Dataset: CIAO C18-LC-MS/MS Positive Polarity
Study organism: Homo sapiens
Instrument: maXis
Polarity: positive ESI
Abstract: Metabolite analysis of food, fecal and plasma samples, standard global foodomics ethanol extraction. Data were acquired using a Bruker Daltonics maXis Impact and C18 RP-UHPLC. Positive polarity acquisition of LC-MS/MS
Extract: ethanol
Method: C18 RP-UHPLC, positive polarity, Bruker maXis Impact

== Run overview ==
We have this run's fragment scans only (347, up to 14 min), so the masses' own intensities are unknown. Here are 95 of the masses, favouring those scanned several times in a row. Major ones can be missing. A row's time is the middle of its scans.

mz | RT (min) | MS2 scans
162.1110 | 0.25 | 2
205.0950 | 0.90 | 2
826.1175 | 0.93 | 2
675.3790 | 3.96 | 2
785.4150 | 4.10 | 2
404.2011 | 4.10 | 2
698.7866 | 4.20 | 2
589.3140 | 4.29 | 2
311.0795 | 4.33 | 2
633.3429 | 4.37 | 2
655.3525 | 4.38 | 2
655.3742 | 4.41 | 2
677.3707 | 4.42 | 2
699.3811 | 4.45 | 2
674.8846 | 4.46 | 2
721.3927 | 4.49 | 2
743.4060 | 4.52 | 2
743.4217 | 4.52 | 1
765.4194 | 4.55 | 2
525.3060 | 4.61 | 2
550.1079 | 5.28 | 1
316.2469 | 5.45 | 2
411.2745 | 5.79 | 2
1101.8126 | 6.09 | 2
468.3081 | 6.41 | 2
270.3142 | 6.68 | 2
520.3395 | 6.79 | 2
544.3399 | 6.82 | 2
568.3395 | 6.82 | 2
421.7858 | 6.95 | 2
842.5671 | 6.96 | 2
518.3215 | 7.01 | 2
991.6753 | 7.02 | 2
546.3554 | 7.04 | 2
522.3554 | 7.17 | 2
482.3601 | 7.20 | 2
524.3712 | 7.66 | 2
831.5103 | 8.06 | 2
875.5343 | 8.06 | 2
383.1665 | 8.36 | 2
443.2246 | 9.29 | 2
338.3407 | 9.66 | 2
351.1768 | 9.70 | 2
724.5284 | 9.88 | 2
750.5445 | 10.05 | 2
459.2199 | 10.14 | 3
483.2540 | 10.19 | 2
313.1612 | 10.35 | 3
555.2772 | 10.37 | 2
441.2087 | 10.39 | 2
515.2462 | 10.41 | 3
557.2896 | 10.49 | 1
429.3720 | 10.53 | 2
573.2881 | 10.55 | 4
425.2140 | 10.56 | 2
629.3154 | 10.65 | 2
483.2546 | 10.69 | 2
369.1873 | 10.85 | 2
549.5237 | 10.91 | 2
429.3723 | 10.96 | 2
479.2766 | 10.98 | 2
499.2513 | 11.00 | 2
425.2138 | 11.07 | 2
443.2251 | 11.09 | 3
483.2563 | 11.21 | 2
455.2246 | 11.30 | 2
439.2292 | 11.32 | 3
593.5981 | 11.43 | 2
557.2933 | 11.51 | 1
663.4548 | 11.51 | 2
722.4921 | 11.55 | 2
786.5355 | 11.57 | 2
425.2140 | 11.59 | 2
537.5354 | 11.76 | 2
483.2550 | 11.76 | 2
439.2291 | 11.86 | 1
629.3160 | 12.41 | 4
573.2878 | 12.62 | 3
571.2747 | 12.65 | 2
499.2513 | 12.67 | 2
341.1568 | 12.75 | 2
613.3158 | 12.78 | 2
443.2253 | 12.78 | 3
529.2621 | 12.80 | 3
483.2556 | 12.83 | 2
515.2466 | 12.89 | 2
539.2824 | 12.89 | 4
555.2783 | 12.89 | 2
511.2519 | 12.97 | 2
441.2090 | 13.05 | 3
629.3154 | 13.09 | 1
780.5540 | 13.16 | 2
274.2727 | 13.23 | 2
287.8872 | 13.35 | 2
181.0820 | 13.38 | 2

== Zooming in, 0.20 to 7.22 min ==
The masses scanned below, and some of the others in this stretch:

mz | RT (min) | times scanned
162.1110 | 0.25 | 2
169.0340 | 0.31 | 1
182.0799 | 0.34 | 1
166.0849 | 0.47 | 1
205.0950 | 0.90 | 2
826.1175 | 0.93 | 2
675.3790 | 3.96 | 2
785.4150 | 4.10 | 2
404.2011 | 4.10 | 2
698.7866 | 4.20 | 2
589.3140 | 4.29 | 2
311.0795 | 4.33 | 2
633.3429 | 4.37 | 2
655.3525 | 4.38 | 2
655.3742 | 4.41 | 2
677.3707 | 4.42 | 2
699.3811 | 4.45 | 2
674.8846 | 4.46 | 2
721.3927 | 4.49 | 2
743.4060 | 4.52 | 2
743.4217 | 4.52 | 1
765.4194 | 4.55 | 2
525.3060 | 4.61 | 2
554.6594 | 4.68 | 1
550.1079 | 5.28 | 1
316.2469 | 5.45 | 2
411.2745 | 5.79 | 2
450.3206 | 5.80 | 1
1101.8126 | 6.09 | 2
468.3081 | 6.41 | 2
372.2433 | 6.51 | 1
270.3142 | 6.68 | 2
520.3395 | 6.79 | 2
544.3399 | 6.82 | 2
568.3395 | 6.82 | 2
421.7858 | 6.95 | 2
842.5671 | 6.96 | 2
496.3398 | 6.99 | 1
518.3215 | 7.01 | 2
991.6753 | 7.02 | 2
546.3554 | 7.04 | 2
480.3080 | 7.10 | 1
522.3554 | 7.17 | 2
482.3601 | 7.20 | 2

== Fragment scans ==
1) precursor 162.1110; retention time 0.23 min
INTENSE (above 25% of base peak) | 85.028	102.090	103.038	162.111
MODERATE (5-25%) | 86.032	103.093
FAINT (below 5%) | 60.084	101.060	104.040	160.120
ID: Ion formula C7H16NO3+; adduct and structure open.
Assigned peaks:
  162.111 precursor
  103.038 C4H7O3+ loss of C3H9N
  102.090 C5H12NO+ loss of C2H4O2
  85.028 C4H5O2+

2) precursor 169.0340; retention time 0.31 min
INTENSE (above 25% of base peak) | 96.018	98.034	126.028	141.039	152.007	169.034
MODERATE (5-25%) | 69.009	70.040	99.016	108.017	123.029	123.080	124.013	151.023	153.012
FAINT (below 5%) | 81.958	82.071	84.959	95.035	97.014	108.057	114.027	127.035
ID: Putatively Uric acid (C5H4N4O3, [M+H]+): O=c1[nH]c(=O)c2[nH]c(=O)[nH]c2[nH]1.
Assigned peaks:
  169.034 precursor
  151.023 C5H3N4O2+ loss of H2O
  141.039 C4H5N4O2+ loss of CO
  126.028 C4H4N3O2+ loss of HNCO
  124.013 C4H2N3O2+ loss of CH3NO
  99.016 C3H3N2O2+ loss of C2H2N2O
  98.034 C3H4N3O+ loss of C2HNO2
  96.018 C3H2N3O+ loss of C2H3NO2
  69.009 C2HN2O+

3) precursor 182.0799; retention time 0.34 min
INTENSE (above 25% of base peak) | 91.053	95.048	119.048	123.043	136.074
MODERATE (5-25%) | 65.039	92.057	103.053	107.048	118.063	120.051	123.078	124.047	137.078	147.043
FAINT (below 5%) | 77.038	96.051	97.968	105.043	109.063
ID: Putatively Tyrosine (C9H11NO3, [M+H]+): NC(Cc1ccc(O)cc1)C(=O)O.
Assigned peaks:
  147.043 C9H7O2+ loss of H2O + NH3
  136.074 C8H10NO+ tyrosine immonium
  119.048 C8H7O+ loss of CH5NO2
  118.063 C8H8N+ loss of CH2O2 + H2O
  109.063 C7H9O+ (*Cc1ccc(O)cc1)
  107.048 C7H7O+ hydroxybenzyl
  103.053 C8H7+ loss of CH5NO3
  95.048 C6H7O+ (*c1ccc(O)cc1)
  91.053 C7H7+ benzyl/tropylium
  77.038 C6H5+ phenyl
  65.039 C5H5+

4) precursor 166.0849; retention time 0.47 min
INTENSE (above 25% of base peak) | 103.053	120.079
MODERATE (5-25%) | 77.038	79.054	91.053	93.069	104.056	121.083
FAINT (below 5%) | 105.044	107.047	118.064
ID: [M+H]+, C9H11NO2, c1ccc(CC(N)C(=O)O)cc1, Phenylalanine [level 2] Stereochemistry is not determined.
Assigned peaks:
  120.079 C8H10N+ phenylalanine immonium
  103.053 C8H7+ loss of CH5NO2
  93.069 C7H9+ (*Cc1ccccc1)
  91.053 C7H7+ benzyl/tropylium
  79.054 C6H7+ (*c1ccccc1)

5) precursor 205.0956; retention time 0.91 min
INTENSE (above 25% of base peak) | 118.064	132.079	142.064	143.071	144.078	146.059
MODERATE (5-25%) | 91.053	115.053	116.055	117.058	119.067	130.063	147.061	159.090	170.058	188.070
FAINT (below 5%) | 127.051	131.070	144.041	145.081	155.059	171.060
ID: C11H12N2O2, seen as [M+H]+. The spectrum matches Tryptophan, NC(Cc1c[nH]c2ccccc12)C(=O)O (MSI level 2). Stereochemistry is not determined.
Assigned peaks:
  188.070 C11H10NO2+ loss of NH3
  170.058 C11H8NO+ loss of H2O + NH3
  159.090 C10H11N2+ tryptophan immonium
  146.059 C9H8NO+ loss of C2H5NO
  144.078 C10H10N+ loss of CH3NO2
  142.064 C10H8N+ loss of CH5NO2
  132.079 C9H10N+ (*Cc1c[nH]c2ccccc12)
  130.063 C9H8N+ indolylmethyl (quinolinium)
  118.064 C8H8N+ (*c1c[nH]c2ccccc12)
  115.053 C9H7+ loss of C2H6N2O2
  91.053 C7H7+

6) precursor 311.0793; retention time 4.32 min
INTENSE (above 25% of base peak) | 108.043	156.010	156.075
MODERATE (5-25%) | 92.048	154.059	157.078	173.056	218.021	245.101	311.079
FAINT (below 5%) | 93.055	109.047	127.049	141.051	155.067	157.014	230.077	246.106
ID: Ion formula C12H15N4O4S+; adduct and structure open. Likely class: Benzene and substituted derivatives.
Assigned peaks:
  311.079 precursor
  245.101 C12H13N4O2+ loss of H2O2S
  218.021 C6H8N3O4S+ loss of C6H7N
  156.075 C6H10N3O2+
  156.010 C6H6NO2S+
  154.059 C6H8N3O2+
  108.043 C6H6NO+
  92.048 C6H6N+

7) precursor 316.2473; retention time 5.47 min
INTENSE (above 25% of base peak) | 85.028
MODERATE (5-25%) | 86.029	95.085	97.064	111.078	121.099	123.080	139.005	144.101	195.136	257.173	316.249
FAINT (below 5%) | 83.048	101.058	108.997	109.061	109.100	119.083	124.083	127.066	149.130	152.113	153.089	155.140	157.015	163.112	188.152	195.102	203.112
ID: [M+H]+ of CAR 10:0, C17H33NO4 (rule-based lipid annotation).
Assigned peaks:
  257.173 C14H25O4+ loss of C3H9N
  163.112 C11H15O+
  153.089 C9H13O2+
  149.130 C11H17+
  144.101 C7H14NO2+
  121.099 C9H13+
  111.078 C7H11O+
  109.100 C8H13+
  101.058 C5H9O2+
  97.064 C6H9O+
  95.085 C7H11+
  85.028 C4H5O2+

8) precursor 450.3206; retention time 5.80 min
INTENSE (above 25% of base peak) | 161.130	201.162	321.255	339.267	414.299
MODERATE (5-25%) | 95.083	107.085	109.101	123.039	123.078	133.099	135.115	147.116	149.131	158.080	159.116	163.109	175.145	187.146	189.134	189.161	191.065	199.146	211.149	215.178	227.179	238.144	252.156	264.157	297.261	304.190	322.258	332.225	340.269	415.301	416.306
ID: C26H43NO5, [M+H]+: Glycoursodeoxycholic acid or an isomer (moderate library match). C12CCC3(C)C(C(C)CCC(=O)NCC(=O)O)CCC3C1C(O)CC1CC(O)CCC12C Ambiguous: glycodeoxycholic acid (CC(CCC(=O)NCC(=O)O)C1CCC2C3CCC4CC(O)CCC4(C)C3CC(O)C12C) fits too.
Assigned peaks:
  414.299 C26H40NO3+ loss of 2 H2O
  339.267 C24H35O+
  321.255 C24H33+
  304.190 C18H26NO3+
  227.179 C17H23+
  215.178 C16H23+
  201.162 C15H21+
  199.146 C15H19+
  189.161 C14H21+
  187.146 C14H19+
  175.145 C13H19+
  163.109 C11H15O+
  161.130 C12H17+
  159.116 C12H15+
  158.080 C7H12NO3+
  149.131 C11H17+
  147.116 C11H15+
  135.115 C10H15+
  133.099 C10H13+
  109.101 C8H13+
  107.085 C8H11+
  95.083 C7H11+

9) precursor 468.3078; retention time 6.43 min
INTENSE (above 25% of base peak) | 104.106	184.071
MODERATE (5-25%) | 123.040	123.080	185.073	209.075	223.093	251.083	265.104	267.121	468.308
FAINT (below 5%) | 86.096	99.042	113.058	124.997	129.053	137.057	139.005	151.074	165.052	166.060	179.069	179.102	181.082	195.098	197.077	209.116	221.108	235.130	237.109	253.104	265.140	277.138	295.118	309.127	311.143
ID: [M+H]+ of LPC 14:0, C22H46NO7P (rule-based lipid annotation). Branching and the place of the chain on the backbone are not determined.
Assigned peaks:
  468.308 precursor
  235.130 C14H19O3+
  184.071 C5H15NO4P+
  165.052 C9H9O3+
  113.058 C6H9O2+
  104.106 C5H14NO+
  86.096 C5H12N+

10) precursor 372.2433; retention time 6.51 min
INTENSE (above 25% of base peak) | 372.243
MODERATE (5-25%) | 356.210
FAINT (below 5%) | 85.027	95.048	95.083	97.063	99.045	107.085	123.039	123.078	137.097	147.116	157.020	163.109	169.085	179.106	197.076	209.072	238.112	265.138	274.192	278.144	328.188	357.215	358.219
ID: Ion formula C25H30N3+; adduct and structure open.
Assigned peaks:
  372.243 precursor
  356.210 C24H26N3+ loss of CH4
  147.116 C11H15+
  107.085 C8H11+
  95.083 C7H11+

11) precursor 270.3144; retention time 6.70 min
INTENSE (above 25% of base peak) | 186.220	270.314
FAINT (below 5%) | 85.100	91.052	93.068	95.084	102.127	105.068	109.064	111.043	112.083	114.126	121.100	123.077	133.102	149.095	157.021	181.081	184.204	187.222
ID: Ion formula C18H40N+; adduct and structure open. Likely class: Organonitrogen compounds.
Assigned peaks:
  270.314 precursor
  186.220 C12H28N+ loss of C6H12
  184.204 C12H26N+ loss of C6H14
  102.127 C6H16N+

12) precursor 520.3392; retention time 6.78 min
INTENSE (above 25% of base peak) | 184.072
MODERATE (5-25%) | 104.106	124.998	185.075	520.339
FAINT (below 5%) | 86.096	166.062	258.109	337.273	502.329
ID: lysophosphatidylcholine; LPC 18:2; C26H50NO7P; [M+H]+.
Assigned peaks:
  520.339 precursor
  502.329 C26H49NO6P+ loss of H2O
  124.998 C2H6O4P+
  104.106 C5H14NO+
  86.096 C5H12N+

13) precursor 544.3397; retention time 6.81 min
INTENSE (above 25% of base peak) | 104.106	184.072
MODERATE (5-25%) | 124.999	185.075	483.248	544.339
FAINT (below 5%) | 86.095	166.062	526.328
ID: [M+H]+ of LPC 20:4, C28H50NO7P (rule-based lipid annotation). The chain is known only by its carbons and double bonds.
Assigned peaks:
  544.339 precursor
  526.328 C28H49NO6P+ loss of H2O
  124.999 C2H6O4P+
  104.106 C5H14NO+
  86.095 C5H12N+

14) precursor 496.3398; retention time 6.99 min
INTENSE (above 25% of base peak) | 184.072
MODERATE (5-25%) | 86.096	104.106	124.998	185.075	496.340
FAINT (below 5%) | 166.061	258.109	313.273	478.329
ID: Lipid: LPC 16:0 (C24H50NO7P, [M+H]+).
Assigned peaks:
  496.340 precursor
  478.329 C24H49NO6P+ loss of H2O
  124.998 C2H6O4P+
  104.106 C5H14NO+
  86.096 C5H12N+

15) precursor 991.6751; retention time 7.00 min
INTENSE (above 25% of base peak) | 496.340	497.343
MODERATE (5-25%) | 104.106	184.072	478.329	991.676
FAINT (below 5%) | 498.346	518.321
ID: Comes out with scan 14, and together they fit one molecule, C24H50NO7P, as [M+H]+ there and [2M+H]+ here. The ion is then C48H101N2O14P2+.
Assigned peaks:
  104.106 C5H14NO+

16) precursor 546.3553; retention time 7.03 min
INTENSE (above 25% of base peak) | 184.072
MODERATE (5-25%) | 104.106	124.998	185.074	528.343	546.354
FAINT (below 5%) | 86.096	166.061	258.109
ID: Level 3: LPC 20:3 | C28H52NO7P | [M+H]+. The chain is known only by its carbons and double bonds.
Assigned peaks:
  546.354 precursor
  528.343 C28H51NO6P+ loss of H2O
  184.072 C5H15NO4P+
  124.998 C2H6O4P+
  104.106 C5H14NO+

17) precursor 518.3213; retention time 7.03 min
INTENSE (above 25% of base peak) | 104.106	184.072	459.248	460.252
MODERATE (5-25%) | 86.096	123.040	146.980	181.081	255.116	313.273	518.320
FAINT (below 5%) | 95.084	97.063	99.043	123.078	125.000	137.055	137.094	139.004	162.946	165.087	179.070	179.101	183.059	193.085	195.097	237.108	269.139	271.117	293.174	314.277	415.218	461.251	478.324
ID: Elutes with scan 14, and together they fit one molecule, C24H50NO7P, as [M+H]+ there and [M+Na]+ here. Lipid LPC 16:0 (C24H50NO7P, [M+Na]+); chains and positions are not fixed.
Assigned peaks:
  518.320 precursor
  459.248 C21H41NaO7P+ loss of C3H9N
  415.218 C19H37NaO6P+
  313.273 C19H37O3+
  146.980 C2H5NaO4P+
  104.106 C5H14NO+
  86.096 C5H12N+

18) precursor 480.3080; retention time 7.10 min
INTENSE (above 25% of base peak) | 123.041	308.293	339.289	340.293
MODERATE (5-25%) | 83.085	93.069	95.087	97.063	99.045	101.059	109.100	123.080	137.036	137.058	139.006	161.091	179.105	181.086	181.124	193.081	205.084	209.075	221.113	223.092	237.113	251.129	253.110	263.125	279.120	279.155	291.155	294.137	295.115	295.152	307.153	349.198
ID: Level 3: LPE 18:1 | C23H46NO7P | [M+H]+. Double-bond position and branching are not determined.
Assigned peaks:
  339.289 C21H39O3+
  308.293 C20H38NO+
  263.125 C15H19O4+
  205.084 C12H13O3+
  179.105 C11H15O2+
  109.100 C8H13+
  101.059 C5H9O2+
  97.063 C6H9O+
  93.069 C7H9+
  83.085 C6H11+

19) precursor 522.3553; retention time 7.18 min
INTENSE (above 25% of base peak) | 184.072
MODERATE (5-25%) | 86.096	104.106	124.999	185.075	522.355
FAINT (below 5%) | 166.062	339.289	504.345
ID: Level 3: LPC 18:1 | C26H52NO7P | [M+H]+.
Assigned peaks:
  522.355 precursor
  124.999 C2H6O4P+
  104.106 C5H14NO+
  86.096 C5H12N+

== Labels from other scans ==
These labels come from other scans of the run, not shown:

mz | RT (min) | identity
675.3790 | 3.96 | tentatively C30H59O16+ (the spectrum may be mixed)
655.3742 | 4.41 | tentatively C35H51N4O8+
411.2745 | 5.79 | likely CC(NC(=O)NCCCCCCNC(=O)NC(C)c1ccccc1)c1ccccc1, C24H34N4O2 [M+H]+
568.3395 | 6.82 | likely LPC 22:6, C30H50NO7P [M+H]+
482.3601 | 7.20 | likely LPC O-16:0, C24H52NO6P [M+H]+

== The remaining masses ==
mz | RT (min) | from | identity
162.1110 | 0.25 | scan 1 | C7H16NO3+
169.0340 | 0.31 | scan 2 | putatively Uric acid, C5H4N4O3 [M+H]+
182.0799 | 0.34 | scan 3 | putatively Tyrosine, C9H11NO3 [M+H]+
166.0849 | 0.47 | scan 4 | putatively Phenylalanine, C9H11NO2 [M+H]+
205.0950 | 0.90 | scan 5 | putatively Tryptophan, C11H12N2O2 [M+H]+
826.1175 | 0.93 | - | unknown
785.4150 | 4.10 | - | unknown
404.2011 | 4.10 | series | probably a PEG-type polymer or detergent, one of a series 44.026 Da apart in neutral mass
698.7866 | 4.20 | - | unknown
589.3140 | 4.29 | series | probably a PEG-type polymer or detergent, one of a series 44.026 Da apart in neutral mass
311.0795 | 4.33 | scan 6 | C12H15N4O4S+
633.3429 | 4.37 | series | probably a PEG-type polymer or detergent, one of a series 44.026 Da apart in neutral mass
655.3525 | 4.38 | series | probably a PEG-type polymer or detergent, one of a series 44.026 Da apart in neutral mass
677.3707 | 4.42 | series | probably a PEG-type polymer or detergent, one of a series 44.026 Da apart in neutral mass
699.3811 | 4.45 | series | probably a PEG-type polymer or detergent, one of a series 44.026 Da apart in neutral mass
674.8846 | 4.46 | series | probably a PEG-type polymer or detergent, one of a series 44.026 Da apart in neutral mass
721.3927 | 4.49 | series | probably a PEG-type polymer or detergent, one of a series 44.026 Da apart in neutral mass
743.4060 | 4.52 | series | probably a PEG-type polymer or detergent, one of a series 44.026 Da apart in neutral mass
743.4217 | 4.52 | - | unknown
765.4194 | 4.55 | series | probably a PEG-type polymer or detergent, one of a series 44.026 Da apart in neutral mass
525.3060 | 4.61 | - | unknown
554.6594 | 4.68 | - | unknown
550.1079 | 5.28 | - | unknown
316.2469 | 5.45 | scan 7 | CAR 10:0, C17H33NO4 [M+H]+
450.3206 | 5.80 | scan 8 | tentatively Glycoursodeoxycholic acid or an isomer, C26H43NO5 [M+H]+
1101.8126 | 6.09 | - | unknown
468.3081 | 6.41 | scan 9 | LPC 14:0, C22H46NO7P [M+H]+
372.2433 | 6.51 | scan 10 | C25H30N3+
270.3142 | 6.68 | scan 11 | C18H40N+
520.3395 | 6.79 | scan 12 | LPC 18:2, C26H50NO7P [M+H]+
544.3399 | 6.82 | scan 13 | LPC 20:4, C28H50NO7P [M+H]+
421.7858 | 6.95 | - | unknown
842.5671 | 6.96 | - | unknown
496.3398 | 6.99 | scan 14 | LPC 16:0, C24H50NO7P [M+H]+
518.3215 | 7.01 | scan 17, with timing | probably [M+Na]+ of the molecule that gives 496.3398 (LPC 16:0)
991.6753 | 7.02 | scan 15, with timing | probably [2M+H]+ of the molecule that gives 496.3398 (LPC 16:0)
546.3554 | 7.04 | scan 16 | LPC 20:3, C28H52NO7P [M+H]+
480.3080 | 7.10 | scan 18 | LPE 18:1, C23H46NO7P [M+H]+
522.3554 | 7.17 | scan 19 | LPC 18:1, C26H52NO7P [M+H]+

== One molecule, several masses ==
- At 6.99 min, 3 masses probably come from one molecule, LPC 16:0 (C24H50NO7P): 496.3398 [M+H]+, 518.3215 [M+Na]+ and 991.6753 [2M+H]+.